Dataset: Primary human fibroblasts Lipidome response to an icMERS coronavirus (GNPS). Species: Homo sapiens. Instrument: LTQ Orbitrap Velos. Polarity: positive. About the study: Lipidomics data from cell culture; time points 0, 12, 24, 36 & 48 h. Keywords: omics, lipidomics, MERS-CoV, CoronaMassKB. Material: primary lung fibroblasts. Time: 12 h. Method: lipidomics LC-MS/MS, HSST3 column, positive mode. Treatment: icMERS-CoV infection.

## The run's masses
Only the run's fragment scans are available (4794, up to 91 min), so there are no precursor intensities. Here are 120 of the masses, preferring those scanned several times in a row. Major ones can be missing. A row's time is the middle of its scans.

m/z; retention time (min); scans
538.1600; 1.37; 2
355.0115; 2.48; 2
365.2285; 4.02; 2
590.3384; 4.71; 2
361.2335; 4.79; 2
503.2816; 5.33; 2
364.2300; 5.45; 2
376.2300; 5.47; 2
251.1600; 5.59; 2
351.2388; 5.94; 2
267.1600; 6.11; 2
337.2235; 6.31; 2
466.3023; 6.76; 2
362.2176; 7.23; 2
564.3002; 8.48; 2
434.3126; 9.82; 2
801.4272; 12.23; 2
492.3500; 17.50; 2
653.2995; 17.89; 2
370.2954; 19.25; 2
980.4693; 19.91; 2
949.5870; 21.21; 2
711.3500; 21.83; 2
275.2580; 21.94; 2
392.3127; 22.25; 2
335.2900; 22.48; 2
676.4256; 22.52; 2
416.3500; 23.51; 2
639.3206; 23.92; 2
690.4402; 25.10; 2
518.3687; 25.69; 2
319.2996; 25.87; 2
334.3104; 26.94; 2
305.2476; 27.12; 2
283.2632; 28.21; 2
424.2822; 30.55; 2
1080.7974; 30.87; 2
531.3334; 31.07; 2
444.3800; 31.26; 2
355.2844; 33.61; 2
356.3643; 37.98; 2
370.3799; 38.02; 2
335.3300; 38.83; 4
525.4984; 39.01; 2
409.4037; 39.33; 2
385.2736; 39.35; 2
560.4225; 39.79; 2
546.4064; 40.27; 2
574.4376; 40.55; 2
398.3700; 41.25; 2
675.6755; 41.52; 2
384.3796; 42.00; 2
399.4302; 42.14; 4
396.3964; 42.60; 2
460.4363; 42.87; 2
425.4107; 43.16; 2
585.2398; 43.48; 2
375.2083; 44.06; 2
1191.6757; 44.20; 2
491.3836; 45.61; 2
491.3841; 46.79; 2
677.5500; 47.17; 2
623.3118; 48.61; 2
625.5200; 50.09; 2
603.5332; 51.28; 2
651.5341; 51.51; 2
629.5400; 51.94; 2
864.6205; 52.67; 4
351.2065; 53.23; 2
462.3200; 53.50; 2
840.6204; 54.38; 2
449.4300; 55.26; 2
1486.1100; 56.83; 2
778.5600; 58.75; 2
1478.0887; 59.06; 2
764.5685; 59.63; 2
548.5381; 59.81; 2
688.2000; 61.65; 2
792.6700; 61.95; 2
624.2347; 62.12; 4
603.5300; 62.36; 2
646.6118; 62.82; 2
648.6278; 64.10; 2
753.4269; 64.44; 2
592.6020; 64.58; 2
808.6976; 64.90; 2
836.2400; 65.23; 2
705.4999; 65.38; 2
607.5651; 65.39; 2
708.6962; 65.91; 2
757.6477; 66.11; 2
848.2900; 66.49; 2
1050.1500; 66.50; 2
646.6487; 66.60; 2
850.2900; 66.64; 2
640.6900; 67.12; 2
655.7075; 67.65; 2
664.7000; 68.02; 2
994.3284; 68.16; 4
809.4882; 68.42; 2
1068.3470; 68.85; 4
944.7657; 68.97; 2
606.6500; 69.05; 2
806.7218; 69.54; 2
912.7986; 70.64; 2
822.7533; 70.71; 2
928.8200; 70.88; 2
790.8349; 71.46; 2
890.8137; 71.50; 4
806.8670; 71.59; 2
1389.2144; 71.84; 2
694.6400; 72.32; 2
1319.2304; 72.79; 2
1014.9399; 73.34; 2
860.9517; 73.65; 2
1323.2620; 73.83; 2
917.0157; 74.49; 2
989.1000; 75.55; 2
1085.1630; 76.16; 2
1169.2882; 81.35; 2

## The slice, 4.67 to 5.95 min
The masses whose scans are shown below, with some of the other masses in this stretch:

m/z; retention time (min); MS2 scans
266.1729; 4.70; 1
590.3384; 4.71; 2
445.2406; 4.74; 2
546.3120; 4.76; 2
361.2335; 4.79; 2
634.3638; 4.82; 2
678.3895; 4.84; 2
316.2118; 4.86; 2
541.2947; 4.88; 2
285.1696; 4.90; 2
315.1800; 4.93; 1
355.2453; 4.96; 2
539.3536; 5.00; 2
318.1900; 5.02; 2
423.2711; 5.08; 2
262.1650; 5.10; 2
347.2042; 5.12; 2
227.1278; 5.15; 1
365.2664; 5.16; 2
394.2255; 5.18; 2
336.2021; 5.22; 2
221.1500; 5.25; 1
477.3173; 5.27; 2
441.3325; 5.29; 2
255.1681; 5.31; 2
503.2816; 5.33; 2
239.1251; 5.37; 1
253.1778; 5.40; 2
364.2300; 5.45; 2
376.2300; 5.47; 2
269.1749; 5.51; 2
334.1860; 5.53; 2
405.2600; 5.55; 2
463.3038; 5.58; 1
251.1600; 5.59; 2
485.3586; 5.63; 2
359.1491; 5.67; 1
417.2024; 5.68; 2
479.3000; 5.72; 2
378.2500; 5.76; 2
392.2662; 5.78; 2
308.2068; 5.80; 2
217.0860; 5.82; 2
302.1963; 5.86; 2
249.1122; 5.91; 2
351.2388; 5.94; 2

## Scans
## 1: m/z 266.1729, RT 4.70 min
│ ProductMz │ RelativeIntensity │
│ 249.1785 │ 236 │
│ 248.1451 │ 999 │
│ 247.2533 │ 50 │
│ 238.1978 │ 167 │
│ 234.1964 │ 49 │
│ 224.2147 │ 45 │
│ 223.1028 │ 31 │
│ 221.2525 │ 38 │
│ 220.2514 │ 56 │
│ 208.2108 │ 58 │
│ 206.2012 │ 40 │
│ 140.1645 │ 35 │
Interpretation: Best ion formula, uncertain: C13H25NNaO3+. Another ion of the same compound would help confirm this. Some main peaks are unassigned, so the spectrum may be mixed.

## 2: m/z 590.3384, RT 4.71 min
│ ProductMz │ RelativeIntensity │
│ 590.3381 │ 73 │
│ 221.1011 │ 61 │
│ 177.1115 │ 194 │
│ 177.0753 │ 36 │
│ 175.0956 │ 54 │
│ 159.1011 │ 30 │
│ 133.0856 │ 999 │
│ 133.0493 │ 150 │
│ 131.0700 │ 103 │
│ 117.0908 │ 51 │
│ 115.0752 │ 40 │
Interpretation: C25H52NO14+; most likely C25H48O14 as [M+NH4]+. No structure assigned. (p = 0.96).
Chance of each structure: C=COCCOCCOCCOCCOCCOCCOCCOCCOCCOCCOCCOC(=O)O as [M+NH4]+ (in silico): 7% | NCCOCCOCCOCCOCCOCCOCCOCCOCCOCCOCCOCCOC(=O)O as [M+H]+: 6% | C=COC(=O)OCCOCCOCCOCCOCCOCCOCCOCCOCCOCCOCCO as [M+NH4]+ (in silico): 4% | something else: 83%
Peaks: m/z 115.0752 C6H11O2+ | m/z 117.0908 C6H13O2+ | m/z 131.0700 C6H11O3+ | m/z 133.0493 C5H9O4+ | m/z 133.0856 C6H13O3+ | m/z 175.0956 C8H15O4+ | m/z 177.1115 C8H17O4+ | m/z 221.1011 C9H17O6+ | m/z 590.3381 C25H52NO14+ (precursor)

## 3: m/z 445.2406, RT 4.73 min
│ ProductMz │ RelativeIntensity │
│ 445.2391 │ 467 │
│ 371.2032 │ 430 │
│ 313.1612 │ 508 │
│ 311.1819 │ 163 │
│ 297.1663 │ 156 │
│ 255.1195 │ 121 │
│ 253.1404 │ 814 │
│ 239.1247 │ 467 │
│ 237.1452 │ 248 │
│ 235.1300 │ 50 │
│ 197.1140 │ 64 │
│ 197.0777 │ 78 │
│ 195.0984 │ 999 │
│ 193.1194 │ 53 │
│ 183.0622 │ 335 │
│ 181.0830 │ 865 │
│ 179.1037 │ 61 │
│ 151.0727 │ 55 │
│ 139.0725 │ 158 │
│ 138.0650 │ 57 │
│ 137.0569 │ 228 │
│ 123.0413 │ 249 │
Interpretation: Best ion formula, uncertain: C20H38NaO9+. (p = 0.69).
Peaks: m/z 123.0413 C5H8NaO2+ | m/z 137.0569 C6H10NaO2+ | m/z 139.0725 C6H12NaO2+ | m/z 151.0727 C7H12NaO2+ | m/z 179.1037 C9H16NaO2+ | m/z 181.0830 C8H14NaO3+ | m/z 183.0622 C7H12NaO4+ | m/z 193.1194 C10H18NaO2+ | m/z 195.0984 C9H16NaO3+ | m/z 197.0777 C8H14NaO4+ | m/z 197.1140 C9H18NaO3+ | m/z 235.1300 C12H20NaO3+ | m/z 237.1452 C12H22NaO3+ | m/z 239.1247 C11H20NaO4+ | m/z 253.1404 C12H22NaO4+ (loss of C8H16O5) | m/z 255.1195 C11H20NaO5+ (loss of C9H18O4) | m/z 297.1663 C14H26NaO5+ (loss of C6H12O4) | m/z 311.1819 C15H28NaO5+ (loss of C5H10O4) | m/z 313.1612 C14H26NaO6+ (loss of C6H12O3) | m/z 445.2391 C20H38NaO9+ (precursor)

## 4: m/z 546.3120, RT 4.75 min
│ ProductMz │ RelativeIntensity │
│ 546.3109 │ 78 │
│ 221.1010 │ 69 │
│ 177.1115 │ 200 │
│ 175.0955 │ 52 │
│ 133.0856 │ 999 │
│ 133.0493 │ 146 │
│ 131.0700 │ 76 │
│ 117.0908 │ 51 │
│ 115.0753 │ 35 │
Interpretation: C23H48NO13+; most likely C23H44O13 as [M+NH4]+. No structure assigned. (p = 0.83).
Chance of each structure for C23H44O13 [M+NH4]+: C=COCCOCCOCCOCCOCCOCCOCCOCCOCCOCCOC(=O)O (in silico): 9% | O=CCOCCOCCOCCOCCOCCOCCOCCOCCOCCOCCC(=O)O: 4% | CC(=O)OCCOCCOCCOCCOCCOCCOCCOCCOCCOCCC(=O)O: 3% | C=COC(=O)OCCOCCOCCOCCOCCOCCOCCOCCOCCOCCO (in silico): 3% | something else: 81%
Peaks: m/z 117.0908 C6H13O2+ | m/z 131.0700 C6H11O3+ | m/z 133.0493 C5H9O4+ | m/z 133.0856 C6H13O3+ | m/z 175.0955 C8H15O4+ | m/z 177.1115 C8H17O4+ | m/z 221.1010 C9H17O6+ | m/z 546.3109 C23H48NO13+ (precursor)

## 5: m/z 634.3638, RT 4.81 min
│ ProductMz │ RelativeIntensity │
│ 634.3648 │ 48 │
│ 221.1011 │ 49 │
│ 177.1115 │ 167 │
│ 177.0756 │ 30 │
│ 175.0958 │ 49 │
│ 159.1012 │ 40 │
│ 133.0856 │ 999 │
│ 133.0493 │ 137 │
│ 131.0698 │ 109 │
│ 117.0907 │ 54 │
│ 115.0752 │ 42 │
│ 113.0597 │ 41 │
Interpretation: C27H56NO15+; most likely C27H52O15 as [M+NH4]+. No structure assigned. (p = 0.88).
Chance of each structure for C27H52O15 [M+NH4]+: C=COCCOCCOCCOCCOCCOCCOCCOCCOCCOCCOCCOCCOC(=O)O (in silico): 9% | CC(=O)OCCOCCOCCOCCOCCOCCOCCOCCOCCOCCOCCOCCC(=O)O: 3% | C=COC(=O)OCCOCCOCCOCCOCCOCCOCCOCCOCCOCCOCCOCCO (in silico): 3% | something else: 85%
Peaks: m/z 113.0597 C6H9O2+ | m/z 115.0752 C6H11O2+ | m/z 117.0907 C6H13O2+ | m/z 131.0698 C6H11O3+ | m/z 133.0493 C5H9O4+ | m/z 133.0856 C6H13O3+ | m/z 175.0958 C8H15O4+ | m/z 177.1115 C8H17O4+ | m/z 221.1011 C9H17O6+ | m/z 634.3648 C27H56NO15+ (precursor)

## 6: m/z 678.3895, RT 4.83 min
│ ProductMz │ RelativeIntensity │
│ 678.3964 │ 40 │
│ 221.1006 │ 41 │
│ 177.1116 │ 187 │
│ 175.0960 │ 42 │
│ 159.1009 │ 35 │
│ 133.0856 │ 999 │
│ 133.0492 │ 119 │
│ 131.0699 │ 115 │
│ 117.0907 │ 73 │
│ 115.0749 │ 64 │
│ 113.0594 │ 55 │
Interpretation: C29H60NO16+; most likely C29H56O16 as [M+NH4]+. No structure assigned. (p = 0.92).
Chance of each structure for C29H56O16 [M+NH4]+: C=COCCOCCOCCOCCOCCOCCOCCOCCOCCOCCOCCOCCOCCOC(=O)O (in silico): 7% | CC(C)(C)OC(=O)COCCOCCOCCOCCOCCOCCOCCOCCOCCOCCOCCOC(=O)O (in silico): 5% | something else: 88%
Peaks: m/z 113.0594 C6H9O2+ | m/z 115.0749 C6H11O2+ | m/z 117.0907 C6H13O2+ | m/z 131.0699 C6H11O3+ | m/z 133.0492 C5H9O4+ | m/z 133.0856 C6H13O3+ | m/z 175.0960 C8H15O4+ | m/z 177.1116 C8H17O4+ | m/z 221.1006 C9H17O6+ | m/z 678.3964 C29H60NO16+ (precursor)

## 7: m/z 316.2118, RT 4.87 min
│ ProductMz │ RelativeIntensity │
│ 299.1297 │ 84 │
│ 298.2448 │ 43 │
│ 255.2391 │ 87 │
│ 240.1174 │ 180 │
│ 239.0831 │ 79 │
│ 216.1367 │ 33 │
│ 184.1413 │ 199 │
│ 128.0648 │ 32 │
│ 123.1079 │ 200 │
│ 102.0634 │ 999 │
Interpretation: Composition C16H30NO5+; not identified further. This scan alone may not settle the call. Some main peaks are unassigned, so the spectrum may be mixed.

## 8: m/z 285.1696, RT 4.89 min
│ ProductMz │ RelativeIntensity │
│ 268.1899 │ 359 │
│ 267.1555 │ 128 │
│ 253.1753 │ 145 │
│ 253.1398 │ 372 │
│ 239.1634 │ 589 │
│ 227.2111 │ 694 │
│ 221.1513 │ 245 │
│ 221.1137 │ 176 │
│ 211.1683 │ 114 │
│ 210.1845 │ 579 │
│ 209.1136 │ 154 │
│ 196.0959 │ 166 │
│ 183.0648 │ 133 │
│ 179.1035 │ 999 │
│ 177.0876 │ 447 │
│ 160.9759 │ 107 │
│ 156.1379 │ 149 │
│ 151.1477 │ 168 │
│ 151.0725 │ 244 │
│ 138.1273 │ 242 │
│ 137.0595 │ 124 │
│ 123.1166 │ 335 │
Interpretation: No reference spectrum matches. Formula: undetermined. Losses from the precursor: CH2O2 to 239.1634, C2H2O3 to 211.1683, C6H10O5 to 123.1166. By mass alone: 151.1477 C11H19+, 138.1273 C9H16N+, 123.1166 C9H15+.

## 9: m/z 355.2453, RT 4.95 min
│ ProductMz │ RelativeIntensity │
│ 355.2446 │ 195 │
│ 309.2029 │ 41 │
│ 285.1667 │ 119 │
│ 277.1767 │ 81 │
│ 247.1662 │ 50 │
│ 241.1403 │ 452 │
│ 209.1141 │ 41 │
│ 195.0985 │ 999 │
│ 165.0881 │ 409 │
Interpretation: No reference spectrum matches. Tentative formulas, best first: C18H36NaO5+ 0.11.

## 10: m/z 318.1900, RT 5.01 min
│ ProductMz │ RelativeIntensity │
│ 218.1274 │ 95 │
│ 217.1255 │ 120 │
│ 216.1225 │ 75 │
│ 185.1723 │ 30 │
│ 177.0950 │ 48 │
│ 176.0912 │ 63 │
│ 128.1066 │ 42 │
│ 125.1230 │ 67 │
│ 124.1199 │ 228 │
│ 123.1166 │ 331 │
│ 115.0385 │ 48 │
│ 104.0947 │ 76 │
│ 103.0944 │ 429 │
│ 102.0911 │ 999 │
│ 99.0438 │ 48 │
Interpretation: Composition C15H28NO6+; not identified further. This scan alone may not settle the call. (p = 0.92).
Peaks: m/z 99.0438 C5H7O2+ | m/z 115.0385 C5H7O3+ | m/z 123.1166 C9H15+ (loss of C6H13NO6) | m/z 176.0912 C7H14NO4+ (loss of C8H14O2) | m/z 216.1225 C10H18NO4+ (loss of C5H10O2)

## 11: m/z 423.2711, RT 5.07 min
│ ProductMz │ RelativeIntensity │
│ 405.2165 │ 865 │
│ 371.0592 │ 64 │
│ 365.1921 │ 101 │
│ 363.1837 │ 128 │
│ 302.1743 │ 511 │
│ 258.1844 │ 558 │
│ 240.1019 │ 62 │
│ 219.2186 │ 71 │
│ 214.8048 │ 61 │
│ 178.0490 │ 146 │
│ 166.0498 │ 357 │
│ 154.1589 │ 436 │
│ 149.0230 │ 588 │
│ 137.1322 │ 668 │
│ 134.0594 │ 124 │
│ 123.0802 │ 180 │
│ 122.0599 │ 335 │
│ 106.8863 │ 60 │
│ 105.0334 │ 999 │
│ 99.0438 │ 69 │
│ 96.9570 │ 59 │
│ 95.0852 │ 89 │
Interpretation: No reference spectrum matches. Formula: undetermined. By mass alone: 154.1589 C10H20N+, 137.1322 C10H17+, 95.0852 C7H11+.

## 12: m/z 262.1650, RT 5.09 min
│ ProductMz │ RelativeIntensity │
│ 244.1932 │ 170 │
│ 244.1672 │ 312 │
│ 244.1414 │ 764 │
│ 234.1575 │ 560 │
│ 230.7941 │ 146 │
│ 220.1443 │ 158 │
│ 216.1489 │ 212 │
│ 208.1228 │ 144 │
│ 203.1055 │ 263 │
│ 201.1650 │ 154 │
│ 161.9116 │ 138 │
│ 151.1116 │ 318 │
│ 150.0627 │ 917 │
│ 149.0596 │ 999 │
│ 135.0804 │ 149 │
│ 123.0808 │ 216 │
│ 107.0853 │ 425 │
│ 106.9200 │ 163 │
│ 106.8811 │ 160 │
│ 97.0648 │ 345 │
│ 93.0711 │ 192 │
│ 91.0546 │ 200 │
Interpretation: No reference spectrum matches. Formula: undetermined.

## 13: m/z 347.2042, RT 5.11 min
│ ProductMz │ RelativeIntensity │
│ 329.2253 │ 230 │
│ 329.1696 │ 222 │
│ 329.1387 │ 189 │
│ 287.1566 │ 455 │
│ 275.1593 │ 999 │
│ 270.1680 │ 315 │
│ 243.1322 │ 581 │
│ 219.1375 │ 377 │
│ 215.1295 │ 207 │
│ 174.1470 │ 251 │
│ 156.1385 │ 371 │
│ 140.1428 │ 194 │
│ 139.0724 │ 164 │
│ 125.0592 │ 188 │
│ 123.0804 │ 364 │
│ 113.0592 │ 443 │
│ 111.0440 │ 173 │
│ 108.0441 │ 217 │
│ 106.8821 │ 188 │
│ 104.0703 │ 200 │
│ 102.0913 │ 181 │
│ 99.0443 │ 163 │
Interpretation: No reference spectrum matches. Formula: undetermined. By mass alone: 140.1428 C9H18N+, 104.0703 C4H10NO2+.

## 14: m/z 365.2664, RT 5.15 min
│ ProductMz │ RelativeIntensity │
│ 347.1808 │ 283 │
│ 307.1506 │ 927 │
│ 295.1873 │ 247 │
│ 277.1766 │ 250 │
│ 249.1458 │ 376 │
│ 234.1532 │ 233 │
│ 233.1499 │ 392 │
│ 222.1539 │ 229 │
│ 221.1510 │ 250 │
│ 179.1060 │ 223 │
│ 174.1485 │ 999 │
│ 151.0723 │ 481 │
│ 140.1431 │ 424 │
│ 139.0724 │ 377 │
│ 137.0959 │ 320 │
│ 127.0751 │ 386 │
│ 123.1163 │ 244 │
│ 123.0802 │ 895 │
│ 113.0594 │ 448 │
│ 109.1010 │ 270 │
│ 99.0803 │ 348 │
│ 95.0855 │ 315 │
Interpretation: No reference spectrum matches. Formula: undetermined. By mass alone: 140.1431 C9H18N+, 123.1163 C9H15+, 109.1010 C8H13+, 95.0855 C7H11+.

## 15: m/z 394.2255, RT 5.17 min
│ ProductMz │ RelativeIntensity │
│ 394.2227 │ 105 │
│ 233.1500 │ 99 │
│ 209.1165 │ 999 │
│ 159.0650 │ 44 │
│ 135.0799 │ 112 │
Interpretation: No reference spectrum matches. Formula: undetermined.

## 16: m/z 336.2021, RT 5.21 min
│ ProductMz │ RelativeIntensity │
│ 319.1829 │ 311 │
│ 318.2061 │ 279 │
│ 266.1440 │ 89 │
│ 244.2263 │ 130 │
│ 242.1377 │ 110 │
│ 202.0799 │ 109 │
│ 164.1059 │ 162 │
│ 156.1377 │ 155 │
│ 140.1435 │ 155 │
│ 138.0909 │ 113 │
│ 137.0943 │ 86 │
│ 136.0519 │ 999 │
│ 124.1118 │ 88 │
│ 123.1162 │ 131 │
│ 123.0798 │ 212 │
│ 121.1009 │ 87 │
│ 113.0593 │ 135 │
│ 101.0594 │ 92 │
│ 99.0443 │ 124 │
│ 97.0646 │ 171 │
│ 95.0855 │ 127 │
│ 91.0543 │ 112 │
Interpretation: Best ion formula, uncertain: C15H30NO7+. The call may need more than this one scan. (p = 0.61).
Peaks: m/z 91.0543 C7H7+ | m/z 95.0855 C7H11+ | m/z 97.0646 C6H9O+ | m/z 99.0443 C5H7O2+ | m/z 101.0594 C5H9O2+ | m/z 113.0593 C6H9O2+ | m/z 121.1009 C9H13+ | m/z 123.0798 C8H11O+ | m/z 123.1162 C9H15+ | m/z 136.0519 C8H8O2+• | m/z 156.1377 C9H18NO+ (loss of C6H12O6) | m/z 164.1059 C10H14NO+ | m/z 242.1377 C12H20NO4+

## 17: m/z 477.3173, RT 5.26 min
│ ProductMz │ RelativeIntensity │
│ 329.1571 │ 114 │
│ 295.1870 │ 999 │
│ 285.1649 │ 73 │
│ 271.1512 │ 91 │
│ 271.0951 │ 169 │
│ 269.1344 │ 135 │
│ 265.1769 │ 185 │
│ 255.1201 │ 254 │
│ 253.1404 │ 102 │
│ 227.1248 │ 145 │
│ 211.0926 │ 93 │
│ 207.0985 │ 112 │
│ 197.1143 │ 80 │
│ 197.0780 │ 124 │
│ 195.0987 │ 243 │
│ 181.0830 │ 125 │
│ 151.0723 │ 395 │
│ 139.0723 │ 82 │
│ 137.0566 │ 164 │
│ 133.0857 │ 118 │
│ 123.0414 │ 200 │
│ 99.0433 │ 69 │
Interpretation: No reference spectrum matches. Tentative formulas, best first: C26H46NaO6+ 0.16.

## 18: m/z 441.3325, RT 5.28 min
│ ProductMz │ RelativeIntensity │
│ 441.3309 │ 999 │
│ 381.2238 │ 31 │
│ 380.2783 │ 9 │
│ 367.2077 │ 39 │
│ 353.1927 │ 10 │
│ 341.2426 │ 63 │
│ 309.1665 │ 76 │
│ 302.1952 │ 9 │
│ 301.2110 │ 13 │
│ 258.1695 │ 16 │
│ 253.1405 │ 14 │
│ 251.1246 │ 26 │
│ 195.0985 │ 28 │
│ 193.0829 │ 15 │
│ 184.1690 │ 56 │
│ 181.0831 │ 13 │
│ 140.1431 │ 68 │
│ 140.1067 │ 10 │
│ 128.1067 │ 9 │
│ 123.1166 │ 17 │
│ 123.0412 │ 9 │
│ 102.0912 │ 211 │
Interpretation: C24H45N2O5+; most likely C24H44N2O5 as [M+H]+. No structure assigned. (p = 0.91).
Peaks: m/z 102.0912 C5H12NO+ | m/z 123.1166 C9H15+ | m/z 128.1067 C7H14NO+ | m/z 140.1067 C8H14NO+ | m/z 140.1431 C9H18N+ | m/z 184.1690 C11H22NO+ | m/z 193.0829 C6H13N2O5+ | m/z 195.0985 C6H15N2O5+ | m/z 258.1695 C13H24NO4+ (loss of C11H21NO) | m/z 301.2110 C15H29N2O4+ (loss of C9H16O) | m/z 302.1952 C15H28NO5+ (loss of C9H17N) | m/z 341.2426 C18H33N2O4+ (loss of C6H12O) | m/z 380.2783 C22H38NO4+ (loss of C2H7NO) | m/z 441.3309 C24H45N2O5+ (precursor)

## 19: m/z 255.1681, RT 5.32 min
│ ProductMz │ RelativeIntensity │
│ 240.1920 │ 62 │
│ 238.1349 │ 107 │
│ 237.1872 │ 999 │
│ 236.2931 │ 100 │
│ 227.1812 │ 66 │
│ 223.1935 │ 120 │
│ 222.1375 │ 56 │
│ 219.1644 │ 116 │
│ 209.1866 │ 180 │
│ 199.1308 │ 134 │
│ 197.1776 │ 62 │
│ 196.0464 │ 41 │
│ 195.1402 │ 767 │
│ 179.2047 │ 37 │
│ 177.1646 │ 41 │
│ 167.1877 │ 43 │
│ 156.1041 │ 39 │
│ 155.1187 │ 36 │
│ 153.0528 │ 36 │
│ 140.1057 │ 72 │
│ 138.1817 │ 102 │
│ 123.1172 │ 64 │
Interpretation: Best ion formula, uncertain: C13H23N2O3+. This scan alone may not settle the call. Some main peaks are unassigned, so the spectrum may be mixed.

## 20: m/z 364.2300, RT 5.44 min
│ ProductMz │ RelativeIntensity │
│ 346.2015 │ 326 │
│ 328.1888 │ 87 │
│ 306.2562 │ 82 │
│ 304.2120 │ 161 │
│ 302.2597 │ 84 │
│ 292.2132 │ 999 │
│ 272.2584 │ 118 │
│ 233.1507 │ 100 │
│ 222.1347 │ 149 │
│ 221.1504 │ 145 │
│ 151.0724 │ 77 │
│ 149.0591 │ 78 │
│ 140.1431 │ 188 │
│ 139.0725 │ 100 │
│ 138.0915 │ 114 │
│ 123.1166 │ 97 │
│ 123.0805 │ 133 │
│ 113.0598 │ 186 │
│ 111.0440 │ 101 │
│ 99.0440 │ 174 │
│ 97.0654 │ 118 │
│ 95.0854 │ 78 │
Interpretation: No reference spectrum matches. Formula: undetermined. By mass alone: 140.1431 C9H18N+, 123.1166 C9H15+, 97.0654 C6H9O+, 95.0854 C7H11+.

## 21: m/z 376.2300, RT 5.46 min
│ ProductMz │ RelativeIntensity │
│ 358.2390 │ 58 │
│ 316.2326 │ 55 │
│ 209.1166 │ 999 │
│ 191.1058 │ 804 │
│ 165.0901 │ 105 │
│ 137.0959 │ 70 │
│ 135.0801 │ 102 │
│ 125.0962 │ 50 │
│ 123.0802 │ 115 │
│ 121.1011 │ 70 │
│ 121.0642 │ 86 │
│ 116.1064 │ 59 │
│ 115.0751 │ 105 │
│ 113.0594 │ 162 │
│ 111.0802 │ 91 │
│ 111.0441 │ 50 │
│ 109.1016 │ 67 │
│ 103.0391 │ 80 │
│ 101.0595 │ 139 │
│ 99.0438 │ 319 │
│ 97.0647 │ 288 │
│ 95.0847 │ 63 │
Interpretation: Best ion formula, uncertain: C18H34NO7+. This scan alone may not settle the call. (p = 0.88).
Peaks: m/z 95.0847 C7H11+ | m/z 97.0647 C6H9O+ | m/z 99.0438 C5H7O2+ | m/z 101.0595 C5H9O2+ | m/z 103.0391 C4H7O3+ | m/z 109.1016 C8H13+ | m/z 111.0441 C6H7O2+ | m/z 111.0802 C7H11O+ | m/z 113.0594 C6H9O2+ | m/z 115.0751 C6H11O2+ | m/z 121.0642 C8H9O+ | m/z 121.1011 C9H13+ | m/z 123.0802 C8H11O+ | m/z 125.0962 C8H13O+ | m/z 135.0801 C9H11O+ | m/z 137.0959 C9H13O+ | m/z 165.0901 C10H13O2+ | m/z 191.1058 C12H15O2+

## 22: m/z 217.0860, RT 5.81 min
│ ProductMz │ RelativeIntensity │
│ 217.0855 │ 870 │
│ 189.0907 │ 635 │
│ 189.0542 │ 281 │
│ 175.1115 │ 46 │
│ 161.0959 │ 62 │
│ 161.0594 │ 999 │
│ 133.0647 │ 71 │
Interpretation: Composition C13H13O3+; not identified further. (p = 1.00).
Peaks: m/z 133.0647 C9H9O+ (loss of C4H4O2) | m/z 161.0594 C10H9O2+ (loss of C3H4O) | m/z 161.0959 C11H13O+ (loss of C2O2) | m/z 189.0542 C11H9O3+ (loss of C2H4) | m/z 189.0907 C12H13O2+ (loss of CO) | m/z 217.0855 C13H13O3+ (precursor)

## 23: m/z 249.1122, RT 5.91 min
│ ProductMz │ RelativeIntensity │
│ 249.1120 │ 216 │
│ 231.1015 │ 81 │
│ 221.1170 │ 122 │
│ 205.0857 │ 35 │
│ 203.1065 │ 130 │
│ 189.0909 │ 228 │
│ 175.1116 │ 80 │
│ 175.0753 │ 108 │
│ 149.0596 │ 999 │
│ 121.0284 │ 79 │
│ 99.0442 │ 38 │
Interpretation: Composition C14H17O4+; not identified further. (p = 1.00).
Peaks: m/z 121.0284 C7H5O2+ (loss of C7H12O2) | m/z 149.0596 C9H9O2+ (loss of C5H8O2) | m/z 175.0753 C11H11O2+ (loss of C3H6O2) | m/z 175.1116 C12H15O+ (loss of C2H2O3) | m/z 189.0909 C12H13O2+ (loss of C2H4O2) | m/z 203.1065 C13H15O2+ (loss of CH2O2) | m/z 221.1170 C13H17O3+ (loss of CO) | m/z 231.1015 C14H15O3+ (loss of H2O) | m/z 249.1120 C14H17O4+ (precursor)

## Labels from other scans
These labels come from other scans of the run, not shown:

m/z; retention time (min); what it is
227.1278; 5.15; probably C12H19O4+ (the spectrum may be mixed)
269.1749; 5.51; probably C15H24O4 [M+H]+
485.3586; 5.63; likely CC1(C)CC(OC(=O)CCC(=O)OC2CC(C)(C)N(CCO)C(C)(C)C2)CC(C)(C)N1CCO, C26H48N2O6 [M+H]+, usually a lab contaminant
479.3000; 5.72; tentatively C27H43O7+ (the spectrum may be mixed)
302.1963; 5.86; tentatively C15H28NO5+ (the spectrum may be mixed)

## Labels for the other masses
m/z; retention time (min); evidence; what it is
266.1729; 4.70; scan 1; tentatively C13H25NNaO3+ (the spectrum may be mixed)
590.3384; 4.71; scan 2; probably C25H48O14 [M+NH4]+
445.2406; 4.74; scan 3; tentatively C20H38NaO9+
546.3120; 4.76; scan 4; probably C23H44O13 [M+NH4]+
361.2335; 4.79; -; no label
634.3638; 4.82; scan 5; probably C27H52O15 [M+NH4]+
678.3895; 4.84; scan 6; probably C29H56O16 [M+NH4]+
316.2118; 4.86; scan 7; probably C16H30NO5+ (the spectrum may be mixed)
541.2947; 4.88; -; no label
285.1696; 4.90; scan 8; no label
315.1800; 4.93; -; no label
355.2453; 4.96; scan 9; no label
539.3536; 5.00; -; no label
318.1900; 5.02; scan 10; probably C15H28NO6+
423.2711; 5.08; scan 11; no label
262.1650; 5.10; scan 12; no label
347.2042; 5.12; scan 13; no label
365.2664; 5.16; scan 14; no label
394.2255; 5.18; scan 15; no label
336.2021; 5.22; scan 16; tentatively C15H30NO7+
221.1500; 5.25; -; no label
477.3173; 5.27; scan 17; no label
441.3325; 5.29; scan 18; probably C24H44N2O5 [M+H]+
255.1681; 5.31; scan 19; tentatively C13H23N2O3+ (the spectrum may be mixed)
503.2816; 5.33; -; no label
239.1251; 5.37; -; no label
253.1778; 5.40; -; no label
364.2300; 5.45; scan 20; no label
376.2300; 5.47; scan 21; tentatively C18H34NO7+
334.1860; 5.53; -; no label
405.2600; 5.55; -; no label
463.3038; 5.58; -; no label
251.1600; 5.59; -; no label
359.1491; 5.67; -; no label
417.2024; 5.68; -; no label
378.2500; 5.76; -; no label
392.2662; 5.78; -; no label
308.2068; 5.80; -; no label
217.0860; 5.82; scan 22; C13H13O3+
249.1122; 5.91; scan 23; C14H17O4+
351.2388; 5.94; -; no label